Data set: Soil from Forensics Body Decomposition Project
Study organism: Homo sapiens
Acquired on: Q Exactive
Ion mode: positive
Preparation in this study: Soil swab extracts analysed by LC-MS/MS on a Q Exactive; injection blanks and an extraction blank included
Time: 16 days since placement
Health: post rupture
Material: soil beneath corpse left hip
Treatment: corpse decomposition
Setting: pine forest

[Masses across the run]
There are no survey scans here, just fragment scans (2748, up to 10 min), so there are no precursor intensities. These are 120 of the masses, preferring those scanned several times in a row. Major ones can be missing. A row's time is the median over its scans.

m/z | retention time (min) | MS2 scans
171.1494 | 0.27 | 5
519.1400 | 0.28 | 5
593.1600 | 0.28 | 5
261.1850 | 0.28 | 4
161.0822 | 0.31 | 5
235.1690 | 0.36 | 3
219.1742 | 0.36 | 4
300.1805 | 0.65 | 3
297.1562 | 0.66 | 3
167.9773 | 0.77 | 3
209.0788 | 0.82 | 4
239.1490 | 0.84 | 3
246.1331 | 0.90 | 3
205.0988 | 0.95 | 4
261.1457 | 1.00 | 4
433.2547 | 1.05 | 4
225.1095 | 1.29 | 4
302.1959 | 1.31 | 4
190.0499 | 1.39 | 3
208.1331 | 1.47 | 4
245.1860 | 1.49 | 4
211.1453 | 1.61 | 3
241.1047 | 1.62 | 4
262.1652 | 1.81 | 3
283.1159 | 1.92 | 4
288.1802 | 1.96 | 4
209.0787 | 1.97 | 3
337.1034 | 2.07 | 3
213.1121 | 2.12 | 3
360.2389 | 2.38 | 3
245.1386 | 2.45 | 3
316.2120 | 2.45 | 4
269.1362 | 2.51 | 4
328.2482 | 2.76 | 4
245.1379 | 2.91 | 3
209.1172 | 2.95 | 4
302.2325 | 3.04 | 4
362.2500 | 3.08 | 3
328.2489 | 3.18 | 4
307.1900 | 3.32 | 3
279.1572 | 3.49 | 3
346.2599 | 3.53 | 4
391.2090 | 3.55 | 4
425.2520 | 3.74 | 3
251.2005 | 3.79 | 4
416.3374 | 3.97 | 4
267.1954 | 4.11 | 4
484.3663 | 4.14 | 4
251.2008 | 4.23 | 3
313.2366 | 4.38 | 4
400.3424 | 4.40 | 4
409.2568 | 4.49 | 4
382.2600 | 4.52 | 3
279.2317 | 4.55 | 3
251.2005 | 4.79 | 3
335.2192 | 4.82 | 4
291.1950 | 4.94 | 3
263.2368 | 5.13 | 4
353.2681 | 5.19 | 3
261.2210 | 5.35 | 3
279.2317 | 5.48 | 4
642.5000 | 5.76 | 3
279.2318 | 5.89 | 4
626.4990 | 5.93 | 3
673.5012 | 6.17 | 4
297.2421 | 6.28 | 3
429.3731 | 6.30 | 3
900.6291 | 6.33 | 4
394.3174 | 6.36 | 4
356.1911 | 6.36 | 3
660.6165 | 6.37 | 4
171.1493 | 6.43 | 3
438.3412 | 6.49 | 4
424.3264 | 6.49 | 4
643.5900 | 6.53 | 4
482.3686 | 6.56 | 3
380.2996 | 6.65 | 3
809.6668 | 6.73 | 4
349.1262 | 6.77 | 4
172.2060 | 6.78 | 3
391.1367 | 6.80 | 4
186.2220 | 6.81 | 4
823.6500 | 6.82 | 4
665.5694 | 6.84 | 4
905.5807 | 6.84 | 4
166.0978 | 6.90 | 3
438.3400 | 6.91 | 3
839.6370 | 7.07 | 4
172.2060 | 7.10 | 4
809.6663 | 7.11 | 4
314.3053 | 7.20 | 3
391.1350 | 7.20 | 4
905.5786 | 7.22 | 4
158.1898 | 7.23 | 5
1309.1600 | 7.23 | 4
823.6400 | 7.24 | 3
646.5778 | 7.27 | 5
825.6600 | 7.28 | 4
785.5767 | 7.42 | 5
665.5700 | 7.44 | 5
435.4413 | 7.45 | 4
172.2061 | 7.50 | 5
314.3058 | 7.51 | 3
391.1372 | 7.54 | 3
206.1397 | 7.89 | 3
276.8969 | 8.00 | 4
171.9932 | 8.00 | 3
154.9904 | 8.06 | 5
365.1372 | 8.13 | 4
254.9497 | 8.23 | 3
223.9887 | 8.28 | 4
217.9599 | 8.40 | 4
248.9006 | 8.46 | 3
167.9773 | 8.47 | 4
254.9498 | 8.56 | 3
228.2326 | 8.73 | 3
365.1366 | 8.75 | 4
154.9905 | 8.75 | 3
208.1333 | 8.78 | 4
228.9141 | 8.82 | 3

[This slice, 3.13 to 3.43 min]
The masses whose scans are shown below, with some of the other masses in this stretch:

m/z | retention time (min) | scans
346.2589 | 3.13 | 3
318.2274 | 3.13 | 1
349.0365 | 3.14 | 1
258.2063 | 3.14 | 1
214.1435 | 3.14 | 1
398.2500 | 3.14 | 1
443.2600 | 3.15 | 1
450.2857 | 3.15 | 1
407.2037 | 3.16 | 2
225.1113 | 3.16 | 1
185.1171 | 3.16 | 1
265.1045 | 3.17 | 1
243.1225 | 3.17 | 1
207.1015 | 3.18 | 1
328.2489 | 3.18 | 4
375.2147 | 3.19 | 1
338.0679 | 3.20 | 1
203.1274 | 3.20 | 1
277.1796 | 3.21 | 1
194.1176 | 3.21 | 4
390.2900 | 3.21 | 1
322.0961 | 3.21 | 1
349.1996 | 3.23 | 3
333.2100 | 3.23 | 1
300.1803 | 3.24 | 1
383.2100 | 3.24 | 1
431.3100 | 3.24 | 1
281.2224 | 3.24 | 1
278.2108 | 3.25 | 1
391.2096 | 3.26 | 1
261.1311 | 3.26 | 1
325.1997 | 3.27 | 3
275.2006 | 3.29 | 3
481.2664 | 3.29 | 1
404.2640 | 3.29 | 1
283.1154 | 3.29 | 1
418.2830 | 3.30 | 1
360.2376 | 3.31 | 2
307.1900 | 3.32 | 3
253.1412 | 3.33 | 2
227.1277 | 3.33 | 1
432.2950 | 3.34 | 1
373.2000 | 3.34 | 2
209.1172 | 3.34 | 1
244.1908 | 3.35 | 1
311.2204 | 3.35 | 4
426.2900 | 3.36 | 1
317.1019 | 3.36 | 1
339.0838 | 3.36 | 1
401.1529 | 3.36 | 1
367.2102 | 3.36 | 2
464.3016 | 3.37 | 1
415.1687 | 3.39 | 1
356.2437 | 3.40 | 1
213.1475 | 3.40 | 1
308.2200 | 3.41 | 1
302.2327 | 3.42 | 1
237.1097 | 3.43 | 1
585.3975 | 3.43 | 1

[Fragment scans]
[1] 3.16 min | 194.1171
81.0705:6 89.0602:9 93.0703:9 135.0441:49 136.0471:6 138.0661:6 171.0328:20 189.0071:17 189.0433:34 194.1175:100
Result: Precursor loses C3H9N to 135.0441. Tentative composition C11H16NO2+. (p = 0.88)

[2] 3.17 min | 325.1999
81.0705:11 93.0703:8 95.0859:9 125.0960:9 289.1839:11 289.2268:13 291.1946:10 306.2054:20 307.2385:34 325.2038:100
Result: By mass alone: 125.0960 C8H13O+, 95.0859 C7H11+, 93.0703 C7H9+, 81.0705 C6H9+. No confident formula. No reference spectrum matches.

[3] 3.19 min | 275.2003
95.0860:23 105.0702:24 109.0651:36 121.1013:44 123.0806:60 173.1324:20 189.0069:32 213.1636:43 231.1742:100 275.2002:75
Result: Assigned ions: 231.1742 C16H23O+, 213.1636 C16H21+, 123.0806 C8H11O+, 109.0651 C7H9O+. The ion is C18H27O2+. (p = 1.00)

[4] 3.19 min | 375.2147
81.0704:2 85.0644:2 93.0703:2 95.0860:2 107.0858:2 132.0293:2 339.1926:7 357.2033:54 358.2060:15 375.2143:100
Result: Tentative composition C20H32NaO5+. (p = 0.67)

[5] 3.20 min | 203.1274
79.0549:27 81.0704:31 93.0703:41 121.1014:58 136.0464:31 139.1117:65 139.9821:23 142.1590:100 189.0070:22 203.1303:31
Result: Precursor loses CH2O2 + H2O to 139.1117. Peaks explained: 139.1117 C9H15O+, 93.0703 C7H9+, 81.0704 C6H9+, 79.0549 C6H7+. The ion is C10H19O4+. (p = 1.00) Class: Fatty Acyls.

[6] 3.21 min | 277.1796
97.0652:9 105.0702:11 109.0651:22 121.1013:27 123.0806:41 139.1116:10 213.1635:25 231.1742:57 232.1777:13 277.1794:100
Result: Precursor loses CH2O2 to 231.1742, CH2O2 + H2O to 213.1635. Tentatively 13-Keto-8(14)-Podocarpen-18-oic acid, CC1(C(=O)O)CCCC2(C)C3CCC(=O)C=C3CCC12 (C17H24O3, [M+H]+). (p = 0.61).
Chance of each structure for C17H24O3 [M+H]+:
- 13-Keto-8(14)-Podocarpen-18-oic acid, CC1(C(=O)O)CCCC2(C)C3CCC(=O)C=C3CCC12: 0.61
- CC1(C(=O)O)CCC2C(CCC3=CC(=O)CCC32C)C1: 0.04
- CC(C)=C1CC(C)(C(=O)O)C23CCCC12CC(=O)CC3: 0.03
- something else: 0.32

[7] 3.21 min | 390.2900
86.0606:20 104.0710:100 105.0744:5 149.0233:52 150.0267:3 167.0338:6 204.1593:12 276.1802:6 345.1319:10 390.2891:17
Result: By mass alone: 104.0710 C4H10NO2+, 86.0606 C4H8NO+. No confident formula. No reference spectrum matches.

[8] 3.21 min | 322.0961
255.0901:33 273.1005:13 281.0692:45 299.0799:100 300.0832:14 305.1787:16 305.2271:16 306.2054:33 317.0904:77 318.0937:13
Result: No confident formula. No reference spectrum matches.

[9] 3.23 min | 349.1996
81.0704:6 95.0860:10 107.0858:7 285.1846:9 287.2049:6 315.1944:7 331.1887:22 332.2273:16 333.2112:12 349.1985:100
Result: Precursor loses H2O to 331.1887, CH2O2 + H2O to 285.1846. By mass alone: 107.0858 C8H11+, 95.0860 C7H11+, 81.0704 C6H9+. No confident formula. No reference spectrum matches.

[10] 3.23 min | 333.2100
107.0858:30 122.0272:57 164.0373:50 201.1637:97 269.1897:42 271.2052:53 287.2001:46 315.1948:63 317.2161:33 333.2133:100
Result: By mass alone: 107.0858 C8H11+. No confident formula. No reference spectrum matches.

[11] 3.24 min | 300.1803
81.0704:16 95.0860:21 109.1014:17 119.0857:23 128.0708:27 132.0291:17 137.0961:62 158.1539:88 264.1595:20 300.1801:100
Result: Peaks explained: 158.1539 C9H20NO+, 137.0961 C9H13O+. The ion is C15H26NO5+. (p = 0.99)

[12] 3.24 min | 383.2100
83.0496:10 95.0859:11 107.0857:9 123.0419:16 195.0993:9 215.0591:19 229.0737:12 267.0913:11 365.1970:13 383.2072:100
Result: By mass alone: 107.0857 C8H11+, 95.0859 C7H11+, 83.0496 C5H7O+. No confident formula. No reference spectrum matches.

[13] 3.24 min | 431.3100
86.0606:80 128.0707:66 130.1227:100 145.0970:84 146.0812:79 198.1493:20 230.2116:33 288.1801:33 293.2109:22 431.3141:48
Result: By mass alone: 146.0812 C6H12NO3+, 145.0970 C6H13N2O2+, 130.1227 C7H16NO+, 128.0707 C6H10NO2+, 86.0606 C4H8NO+. Ranked ion formulas (unconfirmed): C22H43N2O6+, score 0.09. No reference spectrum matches.

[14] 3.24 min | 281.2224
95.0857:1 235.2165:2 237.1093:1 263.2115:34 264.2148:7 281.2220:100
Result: Likely formula C16H28N2O2 ([M+H]+, ion C16H29N2O2+). (p = 0.96)

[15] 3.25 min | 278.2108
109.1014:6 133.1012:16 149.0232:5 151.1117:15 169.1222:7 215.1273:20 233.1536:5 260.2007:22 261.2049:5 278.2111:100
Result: Likely formula C17H27NO2 ([M+H]+, ion C17H28NO2+). (p = 0.93)

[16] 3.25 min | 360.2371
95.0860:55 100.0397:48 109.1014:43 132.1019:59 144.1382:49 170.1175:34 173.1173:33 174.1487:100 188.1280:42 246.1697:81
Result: Tentative composition C18H34NO6+. Another ion of the same compound would help confirm this. (p = 0.78)

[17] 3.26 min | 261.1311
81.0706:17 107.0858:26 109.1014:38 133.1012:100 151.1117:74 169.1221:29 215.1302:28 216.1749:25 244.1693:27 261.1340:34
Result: By mass alone: 151.1117 C10H15O+, 109.1014 C8H13+, 107.0858 C8H11+, 81.0706 C6H9+. Ranked ion formulas (unconfirmed): C16H21OS+, score 0.13. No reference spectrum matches.

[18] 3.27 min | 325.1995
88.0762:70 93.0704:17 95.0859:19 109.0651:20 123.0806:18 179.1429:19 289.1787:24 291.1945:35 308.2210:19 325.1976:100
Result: Precursor loses 2 H2O to 289.1787, C6H10O4 to 179.1429. By mass alone: 123.0806 C8H11O+, 109.0651 C7H9O+, 95.0859 C7H11+, 93.0704 C7H9+, 88.0762 C4H10NO+. No confident formula. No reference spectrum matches.

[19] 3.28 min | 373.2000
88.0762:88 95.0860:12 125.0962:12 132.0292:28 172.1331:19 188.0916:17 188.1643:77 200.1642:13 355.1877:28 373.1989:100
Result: By mass alone: 172.1331 C9H18NO2+, 125.0962 C8H13O+, 95.0860 C7H11+, 88.0762 C4H10NO+. No confident formula. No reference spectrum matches.

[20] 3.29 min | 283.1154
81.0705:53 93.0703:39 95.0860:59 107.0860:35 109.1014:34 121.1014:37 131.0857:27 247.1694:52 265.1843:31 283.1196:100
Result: By mass alone: 109.1014 C8H13+, 107.0860 C8H11+, 95.0860 C7H11+, 93.0703 C7H9+, 81.0705 C6H9+. No confident formula. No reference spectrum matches.

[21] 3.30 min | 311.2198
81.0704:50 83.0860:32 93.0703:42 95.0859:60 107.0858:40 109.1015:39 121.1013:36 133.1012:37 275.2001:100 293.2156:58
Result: The ion is C18H31O4+. (p = 1.00)

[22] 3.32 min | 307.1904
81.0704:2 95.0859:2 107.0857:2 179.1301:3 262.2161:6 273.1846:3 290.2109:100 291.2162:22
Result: The ion is C18H27O4+. This scan alone may not settle the call. Much of the strong signal is not assigned to this ion.

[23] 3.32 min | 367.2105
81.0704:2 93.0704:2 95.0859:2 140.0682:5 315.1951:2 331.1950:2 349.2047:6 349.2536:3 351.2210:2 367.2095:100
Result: By mass alone: 95.0859 C7H11+, 93.0704 C7H9+, 81.0704 C6H9+. No confident formula. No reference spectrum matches.

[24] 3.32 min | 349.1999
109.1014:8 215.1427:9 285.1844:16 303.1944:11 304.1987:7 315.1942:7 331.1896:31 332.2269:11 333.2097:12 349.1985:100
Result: Precursor loses H2O to 331.1896, CH2O2 to 303.1944, CH2O2 + H2O to 285.1844. By mass alone: 109.1014 C8H13+. No confident formula. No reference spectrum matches.

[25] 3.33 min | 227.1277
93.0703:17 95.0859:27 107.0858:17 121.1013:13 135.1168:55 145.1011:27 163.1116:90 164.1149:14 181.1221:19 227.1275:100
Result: The ion is C12H19O4+. (p = 1.00)

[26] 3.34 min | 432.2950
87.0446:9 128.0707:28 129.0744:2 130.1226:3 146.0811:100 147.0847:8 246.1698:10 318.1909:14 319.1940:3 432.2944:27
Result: Tentative composition C22H42NO7+. (p = 0.76)

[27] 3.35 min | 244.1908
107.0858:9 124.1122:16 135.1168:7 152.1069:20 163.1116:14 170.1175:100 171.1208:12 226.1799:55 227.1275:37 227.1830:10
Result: Assigned ions: 226.1799 C13H24NO2+, 170.1175 C9H16NO2+, 124.1122 C8H14N+. Likely formula C13H25NO3 ([M+H]+, ion C13H26NO3+). (p = 0.98). Class: Fatty Acyls.
Chance of each structure for C13H25NO3 [M+H]+:
- CC(C)CNC(=O)CCCCCCCC(=O)O (in silico): 0.15
- 9-(butylamino)-9-oxononanoic acid, CCCCNC(=O)CCCCCCCC(=O)O: 0.12
- CCC(C)NC(=O)CCCCCCCC(=O)O (in silico): 0.03
- something else: 0.70

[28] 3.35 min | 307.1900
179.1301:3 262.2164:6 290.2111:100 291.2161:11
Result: Tentative composition C18H27O4+. This scan alone may not settle the call. Much of the strong signal is not assigned to this ion.

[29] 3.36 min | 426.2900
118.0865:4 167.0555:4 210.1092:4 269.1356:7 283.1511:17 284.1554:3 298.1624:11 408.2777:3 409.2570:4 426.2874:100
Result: By mass alone: 118.0865 C5H12NO2+. No confident formula. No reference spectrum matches.

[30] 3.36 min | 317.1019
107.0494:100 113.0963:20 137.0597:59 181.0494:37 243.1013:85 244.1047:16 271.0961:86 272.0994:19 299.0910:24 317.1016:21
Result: Likely formula C17H16O6 ([M+H]+, ion C17H17O6+). (p = 0.99).
Chance of each structure for C17H16O6 [M+H]+:
- 6-Methyl-7-O-methylaromadendrin, COc1cc2c(c(O)c1C)C(=O)C(O)C(c1ccc(O)cc1)O2: 0.06
- COc1cc(OC)c2c(c1)OC(O)(Cc1ccc(O)cc1)C2=O (in silico): 0.05
- UNII-2NV2ISC8M2, COc1cc(OC)c2c(c1)OC(c1ccc(O)cc1)C(O)C2=O: 0.03
- something else: 0.86

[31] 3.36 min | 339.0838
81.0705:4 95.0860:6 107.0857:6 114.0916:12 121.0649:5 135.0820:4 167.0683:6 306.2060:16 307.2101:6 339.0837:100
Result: Comes out with scan 30, and the two masses fit one molecule, C17H16O6, as [M+H]+ there and [M+Na]+ here. That would make the ion C17H16NaO6+.

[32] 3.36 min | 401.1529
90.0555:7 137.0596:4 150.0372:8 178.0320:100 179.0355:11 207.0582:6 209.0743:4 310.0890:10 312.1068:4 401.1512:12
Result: Fragment formulas: 310.0890 C18H16NO2S+, 178.0320 C9H8NOS+. Likely formula C21H24N2O4S ([M+H]+, ion C21H25N2O4S+). (p = 0.98). Class: Benzothiazepines.
Chance of each structure for C21H24N2O4S [M+H]+:
- N-Desmethyl Diltiazem, CNCCN1C(=O)C(OC(C)=O)C(c2ccc(OC)cc2)Sc2ccccc21: 0.49
- CC(=O)OC1C(=O)N(CCN(C)C)c2ccccc2SC1c1ccc(O)cc1: 0.03
- something else: 0.48

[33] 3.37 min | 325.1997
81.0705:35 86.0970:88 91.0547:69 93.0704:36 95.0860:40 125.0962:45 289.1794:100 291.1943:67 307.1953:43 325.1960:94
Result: Precursor loses 2 H2O to 289.1794. By mass alone: 125.0962 C8H13O+, 95.0860 C7H11+, 93.0704 C7H9+, 91.0547 C7H7+, 86.0970 C5H12N+. Often a marker: 91.0547 (benzyl or tropylium), 86.0970 (leucine or isoleucine immonium); isomers are possible. No confident formula. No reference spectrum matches.

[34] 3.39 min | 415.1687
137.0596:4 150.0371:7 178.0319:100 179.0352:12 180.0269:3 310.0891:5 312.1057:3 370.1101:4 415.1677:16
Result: Diltiazem, C22H26N2O4S, [M+H]+, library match (level 2). SMILES c1cccc2c1N(CCN(C)C)C(=O)C(OC(C)=O)C(c1ccc(OC)cc1)S2. Belongs to Organoheterocyclic compounds > Benzothiazepines.

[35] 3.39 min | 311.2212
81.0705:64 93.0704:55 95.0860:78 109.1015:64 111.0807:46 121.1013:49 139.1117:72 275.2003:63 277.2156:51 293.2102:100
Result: Precursor loses H2O to 293.2102, 2 H2O to 275.2003. The ion is C18H31O4+. (p = 1.00)

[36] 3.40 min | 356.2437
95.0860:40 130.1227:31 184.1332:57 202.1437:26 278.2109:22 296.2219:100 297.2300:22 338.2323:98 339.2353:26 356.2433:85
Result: The ion is C19H34NO5+. (p = 0.99)

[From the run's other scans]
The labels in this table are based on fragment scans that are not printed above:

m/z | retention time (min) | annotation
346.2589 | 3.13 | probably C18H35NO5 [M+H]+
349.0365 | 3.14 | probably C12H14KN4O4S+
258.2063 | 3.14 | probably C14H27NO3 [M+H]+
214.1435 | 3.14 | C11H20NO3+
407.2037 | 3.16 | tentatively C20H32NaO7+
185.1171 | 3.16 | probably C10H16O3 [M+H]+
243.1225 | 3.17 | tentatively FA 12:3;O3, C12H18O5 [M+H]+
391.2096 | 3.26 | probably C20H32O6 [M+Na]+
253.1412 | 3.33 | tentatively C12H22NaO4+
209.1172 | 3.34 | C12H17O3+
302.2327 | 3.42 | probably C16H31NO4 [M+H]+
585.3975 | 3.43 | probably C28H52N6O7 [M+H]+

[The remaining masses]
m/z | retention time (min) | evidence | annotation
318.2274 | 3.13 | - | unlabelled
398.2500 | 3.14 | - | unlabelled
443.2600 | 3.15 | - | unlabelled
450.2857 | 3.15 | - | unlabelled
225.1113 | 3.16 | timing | probably [M+H-H2O]+ of the molecule that gives 243.1225 (tentatively FA 12:3;O3)
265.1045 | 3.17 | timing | probably [M+Na]+ of the molecule that gives 243.1225 (tentatively FA 12:3;O3)
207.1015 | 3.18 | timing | probably [M+H-2H2O]+ of the molecule that gives 243.1225 (tentatively FA 12:3;O3)
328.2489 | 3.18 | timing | probably [M+H-H2O]+ of the molecule that gives 346.2589 (C18H35NO5)
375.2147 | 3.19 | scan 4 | tentatively C20H32NaO5+
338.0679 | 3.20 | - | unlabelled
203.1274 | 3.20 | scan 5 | C10H19O4+
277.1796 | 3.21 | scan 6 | tentatively 13-Keto-8(14)-Podocarpen-18-oic acid, C17H24O3 [M+H]+
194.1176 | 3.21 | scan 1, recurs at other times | tentatively C11H16NO2+ (perhaps background, or a peak's tail)
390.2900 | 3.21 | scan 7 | unlabelled
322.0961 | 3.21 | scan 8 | unlabelled
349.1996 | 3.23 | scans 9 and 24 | unlabelled
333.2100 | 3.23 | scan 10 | unlabelled
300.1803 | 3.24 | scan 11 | C15H26NO5+
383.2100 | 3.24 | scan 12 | unlabelled
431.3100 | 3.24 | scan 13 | unlabelled
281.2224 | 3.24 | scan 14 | probably C16H28N2O2 [M+H]+
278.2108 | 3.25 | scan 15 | probably C17H27NO2 [M+H]+
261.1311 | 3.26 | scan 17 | unlabelled
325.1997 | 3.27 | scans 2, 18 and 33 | unlabelled
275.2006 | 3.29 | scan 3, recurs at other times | C18H27O2+ (perhaps background, or a peak's tail)
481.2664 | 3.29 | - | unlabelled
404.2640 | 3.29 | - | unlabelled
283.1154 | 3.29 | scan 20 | unlabelled
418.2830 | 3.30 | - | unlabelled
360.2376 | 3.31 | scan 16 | tentatively C18H34NO6+
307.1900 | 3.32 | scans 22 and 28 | probably C18H27O4+ (the spectrum may be mixed)
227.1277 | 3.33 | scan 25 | C12H19O4+
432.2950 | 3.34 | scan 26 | tentatively C22H42NO7+
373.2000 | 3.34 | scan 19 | unlabelled
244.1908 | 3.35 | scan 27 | probably C13H25NO3 [M+H]+
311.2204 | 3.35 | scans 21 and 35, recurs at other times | C18H31O4+ (perhaps background, or a peak's tail)
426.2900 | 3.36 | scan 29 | unlabelled
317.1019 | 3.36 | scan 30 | probably C17H16O6 [M+H]+
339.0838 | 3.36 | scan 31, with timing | probably [M+Na]+ of the molecule that gives 317.1019 (C17H16O6)
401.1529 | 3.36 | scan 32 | probably C21H24N2O4S [M+H]+
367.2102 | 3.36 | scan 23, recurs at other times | unlabelled (perhaps background, or a peak's tail)
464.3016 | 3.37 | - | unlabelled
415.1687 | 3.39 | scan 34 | putatively Diltiazem, C22H26N2O4S [M+H]+
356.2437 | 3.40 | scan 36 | C19H34NO5+
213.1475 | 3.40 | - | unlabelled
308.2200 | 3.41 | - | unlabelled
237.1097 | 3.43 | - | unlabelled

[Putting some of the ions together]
- At 3.13 min, 2 masses probably come from one molecule, C18H35NO5: 346.2589 [M+H]+ and 328.2489 [M+H-H2O]+.
- At 3.17 min, 4 masses probably come from one molecule, tentatively FA 12:3;O3 (C12H18O5): 243.1225 [M+H]+, 265.1045 [M+Na]+, 225.1113 [M+H-H2O]+ and 207.1015 [M+H-2H2O]+.
- At 3.36 min, 2 masses probably come from one molecule, C17H16O6: 317.1019 [M+H]+ and 339.0838 [M+Na]+.